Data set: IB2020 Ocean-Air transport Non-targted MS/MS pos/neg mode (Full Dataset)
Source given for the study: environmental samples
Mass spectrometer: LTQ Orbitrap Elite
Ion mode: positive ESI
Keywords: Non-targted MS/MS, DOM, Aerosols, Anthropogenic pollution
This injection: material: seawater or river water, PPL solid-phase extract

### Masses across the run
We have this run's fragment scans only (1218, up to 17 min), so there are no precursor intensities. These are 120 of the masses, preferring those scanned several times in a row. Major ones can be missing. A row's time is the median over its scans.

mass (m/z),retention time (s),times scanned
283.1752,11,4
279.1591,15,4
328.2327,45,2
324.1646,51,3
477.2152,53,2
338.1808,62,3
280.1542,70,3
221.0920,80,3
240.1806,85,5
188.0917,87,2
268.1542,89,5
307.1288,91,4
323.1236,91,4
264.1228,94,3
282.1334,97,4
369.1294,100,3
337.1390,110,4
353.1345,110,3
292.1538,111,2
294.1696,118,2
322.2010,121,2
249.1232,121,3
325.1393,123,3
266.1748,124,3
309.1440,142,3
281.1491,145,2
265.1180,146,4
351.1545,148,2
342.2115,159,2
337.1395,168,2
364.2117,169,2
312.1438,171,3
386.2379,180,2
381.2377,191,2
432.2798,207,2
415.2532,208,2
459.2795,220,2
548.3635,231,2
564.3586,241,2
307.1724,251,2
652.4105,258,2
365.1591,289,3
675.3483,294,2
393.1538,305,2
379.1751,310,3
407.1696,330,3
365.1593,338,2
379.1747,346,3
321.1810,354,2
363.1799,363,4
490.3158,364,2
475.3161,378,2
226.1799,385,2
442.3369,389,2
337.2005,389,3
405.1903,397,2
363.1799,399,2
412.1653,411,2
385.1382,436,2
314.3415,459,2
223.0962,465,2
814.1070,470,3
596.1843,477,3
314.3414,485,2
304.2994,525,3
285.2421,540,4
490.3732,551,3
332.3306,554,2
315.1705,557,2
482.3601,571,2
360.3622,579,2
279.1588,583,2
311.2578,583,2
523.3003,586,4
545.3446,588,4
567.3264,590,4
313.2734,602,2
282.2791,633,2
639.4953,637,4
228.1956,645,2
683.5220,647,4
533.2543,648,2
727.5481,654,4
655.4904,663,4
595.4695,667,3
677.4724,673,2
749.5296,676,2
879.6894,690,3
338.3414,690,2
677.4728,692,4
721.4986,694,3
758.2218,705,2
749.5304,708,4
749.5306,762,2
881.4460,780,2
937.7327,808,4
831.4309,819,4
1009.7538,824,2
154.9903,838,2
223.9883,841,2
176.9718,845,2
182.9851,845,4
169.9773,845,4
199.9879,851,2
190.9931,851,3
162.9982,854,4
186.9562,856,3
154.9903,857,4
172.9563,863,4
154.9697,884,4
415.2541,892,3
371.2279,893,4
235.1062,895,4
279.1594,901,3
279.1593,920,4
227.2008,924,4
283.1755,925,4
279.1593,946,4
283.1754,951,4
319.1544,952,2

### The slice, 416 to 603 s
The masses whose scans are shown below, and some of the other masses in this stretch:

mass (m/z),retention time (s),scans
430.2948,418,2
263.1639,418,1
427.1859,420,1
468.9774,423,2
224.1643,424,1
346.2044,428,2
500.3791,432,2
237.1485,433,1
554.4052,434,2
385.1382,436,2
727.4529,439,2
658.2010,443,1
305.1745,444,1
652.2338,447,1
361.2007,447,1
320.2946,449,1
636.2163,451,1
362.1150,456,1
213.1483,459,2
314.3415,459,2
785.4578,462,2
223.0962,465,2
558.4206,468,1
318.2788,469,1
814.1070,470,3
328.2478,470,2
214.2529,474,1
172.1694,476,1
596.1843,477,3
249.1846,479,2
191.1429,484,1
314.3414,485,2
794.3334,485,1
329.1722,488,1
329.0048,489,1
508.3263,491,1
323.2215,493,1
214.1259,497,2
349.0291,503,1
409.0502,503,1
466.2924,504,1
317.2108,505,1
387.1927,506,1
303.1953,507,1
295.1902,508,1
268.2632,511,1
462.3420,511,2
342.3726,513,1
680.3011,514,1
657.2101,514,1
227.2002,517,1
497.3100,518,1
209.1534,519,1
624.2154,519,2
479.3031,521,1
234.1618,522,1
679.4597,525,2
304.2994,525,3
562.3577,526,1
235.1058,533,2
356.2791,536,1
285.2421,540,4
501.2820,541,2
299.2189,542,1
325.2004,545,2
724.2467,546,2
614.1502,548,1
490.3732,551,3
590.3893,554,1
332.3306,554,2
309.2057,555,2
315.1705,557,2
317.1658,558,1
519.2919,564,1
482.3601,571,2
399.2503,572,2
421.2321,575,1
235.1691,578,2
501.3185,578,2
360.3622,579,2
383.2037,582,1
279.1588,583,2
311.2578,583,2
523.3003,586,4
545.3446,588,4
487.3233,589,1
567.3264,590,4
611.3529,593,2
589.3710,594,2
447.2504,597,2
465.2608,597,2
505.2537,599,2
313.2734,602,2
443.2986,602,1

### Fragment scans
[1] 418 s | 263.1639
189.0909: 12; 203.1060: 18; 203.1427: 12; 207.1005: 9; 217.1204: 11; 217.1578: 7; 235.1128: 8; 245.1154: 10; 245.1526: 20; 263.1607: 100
C16H23O3+; most likely C16H22O3 as [M+H]+. No structure assigned. Confidence 0.86.
Peak assignments:
  263.1607: C16H23O3+ precursor
  245.1526: C16H21O2+
  217.1578: C15H21O+
  217.1204: C14H17O2+
  207.1005: C12H15O3+
  203.1427: C14H19O+
  203.1060: C13H15O2+
  189.0909: C12H13O2+

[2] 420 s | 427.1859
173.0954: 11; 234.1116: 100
Tentative composition C23H27N2O6+. Confidence 0.83.
Peak assignments:
  234.1116: C13H16NO3+
  173.0954: C12H13O+

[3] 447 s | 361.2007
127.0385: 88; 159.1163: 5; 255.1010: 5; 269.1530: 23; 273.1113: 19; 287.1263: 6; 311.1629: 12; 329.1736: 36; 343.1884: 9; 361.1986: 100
Ion formula C21H29O5+; adduct and structure open. Confidence 0.99.
Peak assignments:
  361.1986: C21H29O5+ precursor
  343.1884: C21H27O4+
  329.1736: C20H25O4+
  311.1629: C20H23O3+
  287.1263: C17H19O4+
  273.1113: C16H17O4+
  269.1530: C18H21O2+
  159.1163: C12H15+
  127.0385: C6H7O3+

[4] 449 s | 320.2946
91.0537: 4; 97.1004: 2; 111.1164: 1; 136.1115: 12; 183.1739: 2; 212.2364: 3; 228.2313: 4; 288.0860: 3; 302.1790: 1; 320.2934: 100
Ion formula C21H38NO+; adduct and structure open. Confidence 1.00. Likely class: Benzene and substituted derivatives.
Peak assignments:
  320.2934: C21H38NO+ precursor
  228.2313: C14H30NO+
  212.2364: C14H30N+
  183.1739: C12H23O+
  136.1115: C9H14N+
  111.1164: C8H15+
  97.1004: C7H13+
  91.0537: C7H7+

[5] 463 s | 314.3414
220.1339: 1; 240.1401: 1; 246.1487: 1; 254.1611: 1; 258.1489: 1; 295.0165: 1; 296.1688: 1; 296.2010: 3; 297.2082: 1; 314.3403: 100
Ion formula C20H44NO+; adduct and structure open. A better scan would help confirm this.

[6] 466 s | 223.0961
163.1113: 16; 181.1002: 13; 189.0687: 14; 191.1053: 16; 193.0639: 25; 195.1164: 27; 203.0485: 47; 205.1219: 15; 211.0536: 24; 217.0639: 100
Ion formula C12H15O4+; adduct and structure open. A better scan would help confirm this.

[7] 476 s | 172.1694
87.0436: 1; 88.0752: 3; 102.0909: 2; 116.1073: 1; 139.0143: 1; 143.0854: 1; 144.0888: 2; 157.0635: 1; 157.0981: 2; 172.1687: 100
Ion formula C10H22NO+; adduct and structure open. A better scan would help confirm this.

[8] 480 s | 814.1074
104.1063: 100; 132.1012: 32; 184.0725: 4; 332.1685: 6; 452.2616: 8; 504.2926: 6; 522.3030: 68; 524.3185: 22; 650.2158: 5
Fragments with one fitting formula: 132.1012 C6H14NO2+, 104.1063 C5H14NO+. Possible markers: 104.1063 (choline).

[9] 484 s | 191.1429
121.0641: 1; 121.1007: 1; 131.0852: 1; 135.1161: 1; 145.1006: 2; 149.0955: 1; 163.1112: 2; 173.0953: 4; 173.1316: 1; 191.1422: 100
Ion formula C13H19O+; adduct and structure open. Confidence 1.00.
Peak assignments:
  191.1422: C13H19O+ precursor
  173.1316: C13H17+
  163.1112: C11H15O+
  149.0955: C10H13O+
  145.1006: C11H13+
  135.1161: C10H15+
  131.0852: C10H11+
  121.1007: C9H13+
  121.0641: C8H9O+

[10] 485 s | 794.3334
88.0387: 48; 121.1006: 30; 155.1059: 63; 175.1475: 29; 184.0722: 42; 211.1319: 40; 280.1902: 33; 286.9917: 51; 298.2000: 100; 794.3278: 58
Fragments with one fitting formula: 155.1059 C9H15O2+, 121.1006 C9H13+, 88.0387 C3H6NO2+.

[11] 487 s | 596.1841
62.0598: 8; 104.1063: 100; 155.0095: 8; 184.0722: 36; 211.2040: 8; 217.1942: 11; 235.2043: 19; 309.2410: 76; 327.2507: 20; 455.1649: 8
Fragments with one fitting formula: 104.1063 C5H14NO+, 62.0598 C2H8NO+. Possible markers: 104.1063 (choline).

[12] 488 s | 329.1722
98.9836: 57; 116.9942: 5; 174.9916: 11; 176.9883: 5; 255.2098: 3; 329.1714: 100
Candidate ion formulas, none certain: C13H30O7P+ 0.55. The first would be C13H29O7P as [M+H]+.

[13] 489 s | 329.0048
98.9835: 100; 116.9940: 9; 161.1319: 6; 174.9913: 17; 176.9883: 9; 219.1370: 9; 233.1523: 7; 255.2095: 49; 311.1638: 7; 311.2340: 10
Unknown.

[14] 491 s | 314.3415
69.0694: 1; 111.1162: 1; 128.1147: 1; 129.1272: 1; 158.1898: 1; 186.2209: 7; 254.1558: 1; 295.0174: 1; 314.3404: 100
C20H44NO+; most likely C20H44NO as [M]+. No structure assigned. Confidence 0.77.
Peak assignments:
  314.3404: C20H44NO+ precursor
  186.2209: C12H28N+
  158.1898: C10H24N+
  129.1272: C8H17O+
  111.1162: C8H15+
  69.0694: C5H9+
Candidates for C20H44NO [M]+, with the chance of each:
  decyl-(8-hydroxyoctyl)-dimethylazanium, CCCCCCCCCC[N+](C)(C)CCCCCCCCO (0.17)
  other (0.83)

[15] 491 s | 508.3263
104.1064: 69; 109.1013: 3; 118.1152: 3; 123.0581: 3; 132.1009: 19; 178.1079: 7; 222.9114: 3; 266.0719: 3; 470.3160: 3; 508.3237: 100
Tentative composition C28H46NO7+. A better scan would help confirm this. Confidence 0.77.
Peak assignments:
  508.3237: C28H46NO7+ precursor
  132.1009: C6H14NO2+
  109.1013: C8H13+
  104.1064: C5H14NO+

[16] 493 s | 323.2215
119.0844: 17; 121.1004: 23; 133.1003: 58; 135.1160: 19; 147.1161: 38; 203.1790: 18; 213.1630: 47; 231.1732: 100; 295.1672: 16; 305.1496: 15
A weak lead: MG 16:4, C19H30O4, [M+H]+. A better scan would help confirm this. Confidence 0.51.
Peak assignments:
  231.1732: C16H23O+
  213.1630: C16H21+
  203.1790: C15H23+
  147.1161: C11H15+
  135.1160: C10H15+
  133.1003: C10H13+
  121.1004: C9H13+
  119.0844: C9H11+

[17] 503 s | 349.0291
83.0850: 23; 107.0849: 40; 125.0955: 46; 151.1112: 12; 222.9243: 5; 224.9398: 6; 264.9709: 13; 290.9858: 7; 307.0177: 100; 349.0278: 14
Mass differences fit C2H2O to 307.0177. Candidate ion formulas, none certain: C10H15NaO10P+ 0.52; C14H14BrN4O2+ 0.38. The first would be C10H15O10P as [M+Na]+. If C10H15NaO10P+: peaks explained: 307.0177 C8H13NaO9P+, 290.9858 C7H9NaO9P+, 264.9709 C5H7NaO9P+, 224.9398 C2H3NaO9P+, 222.9243 C2HNaO9P+, 125.0955 C8H13O+, 107.0849 C8H11+, 83.0850 C6H11+.

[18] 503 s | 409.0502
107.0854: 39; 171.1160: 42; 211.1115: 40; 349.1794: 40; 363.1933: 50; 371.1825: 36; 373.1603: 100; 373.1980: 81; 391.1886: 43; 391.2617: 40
Fragments with one fitting formula: 171.1160 C13H15+, 107.0854 C8H11+.

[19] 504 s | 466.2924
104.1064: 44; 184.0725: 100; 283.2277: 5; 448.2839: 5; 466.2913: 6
LPC 14:1, C22H44NO7P, [M+H]+; lysophosphatidylcholine by its class-specific fragments.
Peak assignments:
  466.2913: C22H45NO7P+ precursor
  184.0725: C5H15NO4P+
  104.1064: C5H14NO+

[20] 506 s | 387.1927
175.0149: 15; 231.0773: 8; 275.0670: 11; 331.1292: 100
Tentative composition C21H32KO4+. Another ion of the same compound would help confirm this. Confidence 0.59.
Peak assignments:
  331.1292: C17H24KO4+
  275.0670: C13H16KO4+
  231.0773: C12H16KO2+
  175.0149: C8H8KO2+

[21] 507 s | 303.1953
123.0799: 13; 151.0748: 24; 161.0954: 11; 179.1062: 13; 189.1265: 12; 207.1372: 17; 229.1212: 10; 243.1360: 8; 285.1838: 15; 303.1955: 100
Ion formula C19H27O3+; adduct and structure open. Confidence 1.00.
Peak assignments:
  303.1955: C19H27O3+ precursor
  285.1838: C19H25O2+
  243.1360: C16H19O2+
  229.1212: C15H17O2+
  207.1372: C13H19O2+
  189.1265: C13H17O+
  179.1062: C11H15O2+
  161.0954: C11H13O+
  151.0748: C9H11O2+
  123.0799: C8H11O+

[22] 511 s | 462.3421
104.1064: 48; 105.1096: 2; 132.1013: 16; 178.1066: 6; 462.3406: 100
Ion formula C24H48NO7+; adduct and structure open. Confidence 0.90.
Peak assignments:
  462.3406: C24H48NO7+ precursor
  178.1066: C7H16NO4+
  132.1013: C6H14NO2+
  104.1064: C5H14NO+

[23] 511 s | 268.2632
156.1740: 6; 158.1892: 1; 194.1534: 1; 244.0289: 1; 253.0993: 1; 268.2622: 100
C17H34NO+; most likely C17H33NO as [M+H]+. No structure assigned. Confidence 0.88.
Peak assignments:
  268.2622: C17H34NO+ precursor
  158.1892: C10H24N+
  156.1740: C10H22N+

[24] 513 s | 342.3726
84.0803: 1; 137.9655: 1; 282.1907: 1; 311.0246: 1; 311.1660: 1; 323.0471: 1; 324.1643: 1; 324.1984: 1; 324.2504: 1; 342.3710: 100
Ion formula C22H48NO+; adduct and structure open. A better scan would help confirm this.

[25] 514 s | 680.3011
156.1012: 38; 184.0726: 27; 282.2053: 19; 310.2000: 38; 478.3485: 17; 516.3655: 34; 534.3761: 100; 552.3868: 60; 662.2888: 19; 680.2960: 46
Mass differences fit H2O to 662.2888. Fragments with one fitting formula: 156.1012 C8H14NO2+.

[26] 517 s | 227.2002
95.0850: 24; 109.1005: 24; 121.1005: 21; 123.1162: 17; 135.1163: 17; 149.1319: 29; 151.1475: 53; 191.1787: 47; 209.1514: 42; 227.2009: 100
C14H27O2+; most likely C14H26O2 as [M+H]+. No structure assigned. Confidence 0.92.
Peak assignments:
  227.2009: C14H27O2+ precursor
  191.1787: C14H23+
  151.1475: C11H19+
  149.1319: C11H17+
  123.1162: C9H15+
  121.1005: C9H13+
  109.1005: C8H13+
  95.0850: C7H11+

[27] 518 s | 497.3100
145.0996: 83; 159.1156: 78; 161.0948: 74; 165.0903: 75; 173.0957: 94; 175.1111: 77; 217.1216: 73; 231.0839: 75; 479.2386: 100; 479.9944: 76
Tentative composition C27H45O8+. Confidence 0.60.
Peak assignments:
  217.1216: C14H17O2+
  175.1111: C12H15O+
  173.0957: C12H13O+
  165.0903: C10H13O2+
  161.0948: C11H13O+
  159.1156: C12H15+
  145.0996: C11H13+
Candidates for C27H44O8 [M+H]+, with the chance of each:
  CC(C)(O)CCC(O)C(C)(O)C1CCC2(O)C3=CC(=O)C4(O)CC(O)C(O)CC4(C)C3CCC12C (0.11)
  muristerone a, CC(C)CCC(O)C(C)(O)C1CCC2(O)C3=CC(=O)C4(O)CC(O)C(O)CC4(C)C3C(O)CC12C (0.03)
  other (0.86)

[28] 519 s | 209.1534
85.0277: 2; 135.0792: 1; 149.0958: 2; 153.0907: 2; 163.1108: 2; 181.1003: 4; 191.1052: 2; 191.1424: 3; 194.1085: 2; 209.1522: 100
C13H21O2+; most likely C13H20O2 as [M+H]+. No structure assigned. Confidence 0.81.
Peak assignments:
  209.1522: C13H21O2+ precursor
  191.1424: C13H19O+
  163.1108: C11H15O+
  153.0907: C9H13O2+
  149.0958: C10H13O+
  135.0792: C9H11O+
  85.0277: C4H5O2+

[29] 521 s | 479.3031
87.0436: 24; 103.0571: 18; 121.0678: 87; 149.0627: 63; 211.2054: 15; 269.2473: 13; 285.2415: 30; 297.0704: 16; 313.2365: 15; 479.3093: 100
Candidate ion formulas, none certain: C24H47O7S+ 0.65. The first would be C24H46O7S as [M+H]+. If C24H47O7S+: assigned ions: 313.2365 C18H33O4+, 285.2415 C17H33O3+, 211.2054 C14H27O+, 149.0627 C6H13O2S+, 121.0678 C5H13OS+, 103.0571 C5H11S+, 87.0436 C4H7O2+.

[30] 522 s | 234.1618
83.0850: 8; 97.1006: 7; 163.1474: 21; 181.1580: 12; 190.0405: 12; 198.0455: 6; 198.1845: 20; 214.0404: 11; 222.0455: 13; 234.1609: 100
Tentative composition C12H25ClNO+.

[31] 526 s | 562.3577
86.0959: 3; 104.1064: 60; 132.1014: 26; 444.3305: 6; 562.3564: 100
Fragments with one fitting formula: 132.1014 C6H14NO2+, 104.1064 C5H14NO+. Possible markers: 104.1064 (choline). Candidate ion formulas, none certain: C28H52NO10+ 0.84.

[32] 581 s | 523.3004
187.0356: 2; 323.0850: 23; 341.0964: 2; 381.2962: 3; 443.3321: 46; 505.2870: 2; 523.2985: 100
C23H49NaO9P+; most likely C23H49O9P as [M+Na]+. No structure assigned. Confidence 0.83. Likely class: Organic phosphoric acids and derivatives.
Peak assignments:
  523.2985: C23H49NaO9P+ precursor
  505.2870: C23H47NaO8P+
  443.3321: C23H48NaO6+
  381.2962: C21H42NaO4+
  341.0964: C10H23NaO9P+
  323.0850: C10H21NaO8P+
Candidates for C23H49O9P [M+Na]+, with the chance of each:
  CCCCCCCCCCCCCOCCOCCOCCOCCOCCOP(=O)(O)O (0.32)
  CC(C)CCCCCCCCCCOCCOCCOCCOCCOCCOP(=O)(O)O (in silico) (0.05)
  other (0.63)

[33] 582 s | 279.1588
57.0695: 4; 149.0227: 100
[M+H]+ of C16H22O4; best candidate, uncertain: MEHP, CCCCC(CC)COC(=O)c1ccccc1C(=O)O. Confidence 0.65. Likely class: Benzene and substituted derivatives.
Peak assignments:
  149.0227: C8H5O3+
  57.0695: C4H9+
Candidates for C16H22O4 [M+H]+, with the chance of each:
  MEHP, CCCCC(CC)COC(=O)c1ccccc1C(=O)O (0.65)
  Octyl hydrogen phthalate, CCCCCCCCOC(=O)c1ccccc1C(=O)O (0.04)
  other (0.31)

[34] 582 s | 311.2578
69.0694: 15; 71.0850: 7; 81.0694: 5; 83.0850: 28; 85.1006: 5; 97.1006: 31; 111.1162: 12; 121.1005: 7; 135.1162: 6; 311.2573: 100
C19H35O3+; most likely C19H36O4 as [M+H-H2O]+. No structure assigned. Confidence 0.87. Likely class: Glycerolipids.
Peak assignments:
  311.2573: C19H35O3+ precursor
  135.1162: C10H15+
  121.1005: C9H13+
  111.1162: C8H15+
  97.1006: C7H13+
  85.1006: C6H13+
  83.0850: C6H11+
  81.0694: C6H9+
  71.0850: C5H11+
  69.0694: C5H9+

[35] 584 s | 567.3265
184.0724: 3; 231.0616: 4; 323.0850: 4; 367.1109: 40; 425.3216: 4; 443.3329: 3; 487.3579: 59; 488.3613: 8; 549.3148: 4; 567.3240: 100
Tentative composition C25H53NaO10P+. Confidence 0.68.
Peak assignments:
  567.3240: C25H53NaO10P+ precursor
  549.3148: C25H51NaO9P+
  487.3579: C25H52NaO7+
  443.3329: C23H48NaO6+
  425.3216: C23H46NaO5+
  367.1109: C12H25NaO9P+
  323.0850: C10H21NaO8P+
Candidates for C25H53O10P [M+Na]+, with the chance of each:
  CCCCCCCCCCCCCOCCOCCOCCOCCOCCOCCOP(=O)(O)O (0.33)
  CC(C)CCCCCCCCCCOCCOCCOCCOCCOCCOCCOP(=O)(O)O (0.05)
  other (0.62)

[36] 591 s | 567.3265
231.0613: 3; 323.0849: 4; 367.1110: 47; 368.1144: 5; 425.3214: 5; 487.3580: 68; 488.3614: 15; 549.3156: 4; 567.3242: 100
Tentative composition C25H53NaO10P+. Confidence 0.68.
Peak assignments:
  567.3242: C25H53NaO10P+ precursor
  487.3580: C25H52NaO7+
  425.3214: C23H46NaO5+
  367.1110: C12H25NaO9P+
  323.0849: C10H21NaO8P+
Candidates for C25H53O10P [M+Na]+, with the chance of each:
  CCCCCCCCCCCCCOCCOCCOCCOCCOCCOCCOP(=O)(O)O (0.33)
  CC(C)CCCCCCCCCCOCCOCCOCCOCCOCCOCCOP(=O)(O)O (0.05)
  other (0.62)

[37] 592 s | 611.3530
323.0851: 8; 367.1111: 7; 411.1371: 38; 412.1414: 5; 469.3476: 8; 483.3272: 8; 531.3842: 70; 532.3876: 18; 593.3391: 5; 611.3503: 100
Tentative composition C27H57NaO11P+. Confidence 0.60.
Peak assignments:
  611.3503: C27H57NaO11P+ precursor
  593.3391: C27H55NaO10P+
  531.3842: C27H56NaO8+
  469.3476: C25H50NaO6+
  411.1371: C14H29NaO10P+
  367.1111: C12H25NaO9P+
  323.0851: C10H21NaO8P+
Candidates for C27H57O11P [M+Na]+, with the chance of each:
  CCCCCCCCCCCCCOCCOCCOCCOCCOCCOCCOCCOP(=O)(O)O (in silico) (0.14)
  other (0.86)

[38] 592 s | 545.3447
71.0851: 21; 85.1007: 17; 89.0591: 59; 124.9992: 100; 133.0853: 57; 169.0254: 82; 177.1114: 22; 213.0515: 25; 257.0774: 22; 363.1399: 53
Tentatively CCCCCCCCCCCCCOCCOCCOCCOCCOCCOCCOP(=O)(O)O or a related isomer (C25H53O10P, [M+H]+). Confidence 0.51. Likely class: Organic phosphoric acids and derivatives.
Peak assignments:
  363.1399: C12H28O10P+
  257.0774: C8H18O7P+
  213.0515: C6H14O6P+
  177.1114: C8H17O4+
  169.0254: C4H10O5P+
  133.0853: C6H13O3+
  124.9992: C2H6O4P+
  89.0591: C4H9O2+
  85.1007: C6H13+
  71.0851: C5H11+
Candidates for C25H53O10P [M+H]+, with the chance of each:
  CCCCCCCCCCCCCOCCOCCOCCOCCOCCOCCOP(=O)(O)O (0.18)
  CC(C)CCCCCCCCCCOCCOCCOCCOCCOCCOCCOP(=O)(O)O (0.08)
  other (0.74)

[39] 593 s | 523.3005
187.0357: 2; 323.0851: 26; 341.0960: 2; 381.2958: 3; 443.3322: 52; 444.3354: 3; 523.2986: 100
C23H49NaO9P+; most likely C23H49O9P as [M+Na]+. No structure assigned. Confidence 0.83. Likely class: Organic phosphoric acids and derivatives.
Peak assignments:
  523.2986: C23H49NaO9P+ precursor
  443.3322: C23H48NaO6+
  381.2958: C21H42NaO4+
  341.0960: C10H23NaO9P+
  323.0851: C10H21NaO8P+
Candidates for C23H49O9P [M+Na]+, with the chance of each:
  CCCCCCCCCCCCCOCCOCCOCCOCCOCCOP(=O)(O)O (0.32)
  CC(C)CCCCCCCCCCOCCOCCOCCOCCOCCOP(=O)(O)O (in silico) (0.05)
  other (0.63)

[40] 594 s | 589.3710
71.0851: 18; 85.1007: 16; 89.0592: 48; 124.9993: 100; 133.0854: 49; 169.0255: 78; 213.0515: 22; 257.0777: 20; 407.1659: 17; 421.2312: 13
C27H58O11P+; most likely C27H57O11P as [M+H]+. No structure assigned. Confidence 0.80. Likely class: Organic phosphoric acids and derivatives.
Peak assignments:
  407.1659: C14H32O11P+
  257.0777: C8H18O7P+
  213.0515: C6H14O6P+
  169.0255: C4H10O5P+
  133.0854: C6H13O3+
  124.9993: C2H6O4P+
  89.0592: C4H9O2+
  85.1007: C6H13+
  71.0851: C5H11+
Candidates for C27H57O11P [M+H]+, with the chance of each:
  CCCCCCCCCCCCCOCCOCCOCCOCCOCCOCCOCCOP(=O)(O)O (in silico) (0.06)
  CC(C)CCCCCCCCCCOCCOCCOCCOCCOCCOCCOCCOP(=O)(O)O (in silico) (0.04)
  other (0.90)

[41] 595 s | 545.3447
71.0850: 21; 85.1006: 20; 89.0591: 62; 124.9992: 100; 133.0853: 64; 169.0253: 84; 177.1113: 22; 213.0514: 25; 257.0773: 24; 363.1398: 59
Tentatively CCCCCCCCCCCCCOCCOCCOCCOCCOCCOCCOP(=O)(O)O or a related isomer (C25H53O10P, [M+H]+). Confidence 0.51. Likely class: Organic phosphoric acids and derivatives.
Peak assignments:
  363.1398: C12H28O10P+
  257.0773: C8H18O7P+
  213.0514: C6H14O6P+
  177.1113: C8H17O4+
  169.0253: C4H10O5P+
  133.0853: C6H13O3+
  124.9992: C2H6O4P+
  89.0591: C4H9O2+
  85.1006: C6H13+
  71.0850: C5H11+
Candidates for C25H53O10P [M+H]+, with the chance of each:
  CCCCCCCCCCCCCOCCOCCOCCOCCOCCOCCOP(=O)(O)O (0.18)
  CC(C)CCCCCCCCCCOCCOCCOCCOCCOCCOCCOP(=O)(O)O (0.08)
  other (0.74)

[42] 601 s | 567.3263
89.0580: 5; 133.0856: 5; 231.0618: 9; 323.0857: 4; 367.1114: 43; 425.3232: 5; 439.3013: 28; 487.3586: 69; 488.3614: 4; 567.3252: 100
Elutes with scan 38, and the two masses fit one molecule, C25H53O10P, as [M+H]+ there and [M+Na]+ here. That would make the ion C25H53NaO10P+.
Peak assignments:
  567.3252: C25H53NaO10P+ precursor
  487.3586: C25H52NaO7+
  367.1114: C12H25NaO9P+
  323.0857: C10H21NaO8P+
  133.0856: C6H13O3+
Candidates for C25H53O10P [M+Na]+, with the chance of each:
  CCCCCCCCCCCCCOCCOCCOCCOCCOCCOCCOP(=O)(O)O (0.33)
  CC(C)CCCCCCCCCCOCCOCCOCCOCCOCCOCCOP(=O)(O)O (0.05)
  other (0.62)

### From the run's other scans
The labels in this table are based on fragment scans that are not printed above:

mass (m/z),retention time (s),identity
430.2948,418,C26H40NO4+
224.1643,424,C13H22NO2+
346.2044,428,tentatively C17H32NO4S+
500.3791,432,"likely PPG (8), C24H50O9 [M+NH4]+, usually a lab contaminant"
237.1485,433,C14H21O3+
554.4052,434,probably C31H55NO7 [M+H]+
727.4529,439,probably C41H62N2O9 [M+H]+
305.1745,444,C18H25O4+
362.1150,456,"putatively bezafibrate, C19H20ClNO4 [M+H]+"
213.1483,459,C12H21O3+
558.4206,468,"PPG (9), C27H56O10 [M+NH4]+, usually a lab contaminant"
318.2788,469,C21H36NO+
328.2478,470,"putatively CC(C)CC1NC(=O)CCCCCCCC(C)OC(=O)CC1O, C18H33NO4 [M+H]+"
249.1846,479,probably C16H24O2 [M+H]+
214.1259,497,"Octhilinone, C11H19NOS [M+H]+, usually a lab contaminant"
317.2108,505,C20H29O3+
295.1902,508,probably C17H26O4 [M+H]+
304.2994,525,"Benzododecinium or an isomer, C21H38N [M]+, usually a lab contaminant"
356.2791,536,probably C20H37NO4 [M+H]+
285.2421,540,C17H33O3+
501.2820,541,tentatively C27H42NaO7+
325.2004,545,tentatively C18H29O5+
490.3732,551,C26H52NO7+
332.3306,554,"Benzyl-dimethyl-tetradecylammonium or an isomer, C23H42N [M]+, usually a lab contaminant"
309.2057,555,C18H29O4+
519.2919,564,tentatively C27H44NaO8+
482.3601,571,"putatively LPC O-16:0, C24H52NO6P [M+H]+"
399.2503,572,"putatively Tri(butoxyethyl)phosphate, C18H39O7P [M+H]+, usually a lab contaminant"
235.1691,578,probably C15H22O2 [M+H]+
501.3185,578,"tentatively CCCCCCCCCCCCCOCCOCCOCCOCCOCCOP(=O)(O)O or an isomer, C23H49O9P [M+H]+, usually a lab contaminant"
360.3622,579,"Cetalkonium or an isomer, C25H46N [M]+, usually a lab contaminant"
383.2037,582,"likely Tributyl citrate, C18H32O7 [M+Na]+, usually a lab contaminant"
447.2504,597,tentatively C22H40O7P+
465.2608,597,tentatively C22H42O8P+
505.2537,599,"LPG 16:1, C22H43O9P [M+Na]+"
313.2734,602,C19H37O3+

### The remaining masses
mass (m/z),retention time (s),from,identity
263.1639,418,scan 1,probably C16H22O3 [M+H]+
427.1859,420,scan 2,tentatively C23H27N2O6+
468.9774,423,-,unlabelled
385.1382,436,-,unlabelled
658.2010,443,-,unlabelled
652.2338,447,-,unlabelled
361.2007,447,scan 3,C21H29O5+
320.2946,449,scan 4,C21H38NO+
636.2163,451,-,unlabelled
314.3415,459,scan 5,probably C20H44NO+
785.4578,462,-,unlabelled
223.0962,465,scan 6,probably C12H15O4+
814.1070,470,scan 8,unlabelled
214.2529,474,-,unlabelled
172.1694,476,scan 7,probably C10H22NO+
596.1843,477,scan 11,unlabelled
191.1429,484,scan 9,C13H19O+
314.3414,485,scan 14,probably C20H44NO [M]+
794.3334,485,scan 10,unlabelled
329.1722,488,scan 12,unlabelled
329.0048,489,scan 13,unlabelled
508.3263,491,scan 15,tentatively C28H46NO7+
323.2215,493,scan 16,"tentatively MG 16:4, C19H30O4 [M+H]+"
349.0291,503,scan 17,unlabelled
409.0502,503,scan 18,unlabelled
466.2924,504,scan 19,"LPC 14:1, C22H44NO7P [M+H]+"
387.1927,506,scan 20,tentatively C21H32KO4+
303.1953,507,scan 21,C19H27O3+
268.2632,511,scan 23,probably C17H33NO [M+H]+
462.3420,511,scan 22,C24H48NO7+
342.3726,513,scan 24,probably C22H48NO+
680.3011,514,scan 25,unlabelled
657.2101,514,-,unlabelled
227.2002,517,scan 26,probably C14H26O2 [M+H]+
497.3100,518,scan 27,tentatively C27H45O8+
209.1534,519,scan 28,probably C13H20O2 [M+H]+
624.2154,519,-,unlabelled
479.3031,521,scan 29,unlabelled
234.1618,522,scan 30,tentatively C12H25ClNO+
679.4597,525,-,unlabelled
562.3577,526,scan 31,unlabelled
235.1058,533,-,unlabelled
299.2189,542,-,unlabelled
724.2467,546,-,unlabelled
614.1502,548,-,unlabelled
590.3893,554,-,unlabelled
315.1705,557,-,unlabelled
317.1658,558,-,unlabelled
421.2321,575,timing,"probably [M+Na]+ of the molecule that gives 399.2503 (putatively Tri(butoxyethyl)phosphate), usually a lab contaminant"
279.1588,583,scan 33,"tentatively MEHP, C16H22O4 [M+H]+, usually a lab contaminant"
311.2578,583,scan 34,probably C19H36O4 [M+H-H2O]+
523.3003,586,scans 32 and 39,probably C23H49O9P [M+Na]+
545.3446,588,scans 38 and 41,"tentatively CCCCCCCCCCCCCOCCOCCOCCOCCOCCOCCOP(=O)(O)O or an isomer, C25H53O10P [M+H]+, usually a lab contaminant"
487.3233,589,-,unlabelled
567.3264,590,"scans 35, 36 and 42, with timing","probably [M+Na]+ of the molecule that gives 545.3446 (tentatively CCCCCCCCCCCCCOCCOCCOCCOCCOCCOCCOP(=O)(O)O or an isomer), usually a lab contaminant"
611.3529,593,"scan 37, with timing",probably [M+Na]+ of the molecule that gives 589.3710 (C27H57O11P)
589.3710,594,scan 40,probably C27H57O11P [M+H]+
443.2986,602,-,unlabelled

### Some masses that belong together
- At 572 s, 2 masses probably come from one molecule, putatively Tri(butoxyethyl)phosphate (C18H39O7P), usually a lab contaminant: 399.2503 [M+H]+ and 421.2321 [M+Na]+.
- At 588 s, 2 masses probably come from one molecule, tentatively CCCCCCCCCCCCCOCCOCCOCCOCCOCCOCCOP(=O)(O)O or an isomer (C25H53O10P), usually a lab contaminant: 545.3446 [M+H]+ and 567.3264 [M+Na]+.
- At 594 s, 2 masses probably come from one molecule, C27H57O11P: 589.3710 [M+H]+ and 611.3529 [M+Na]+.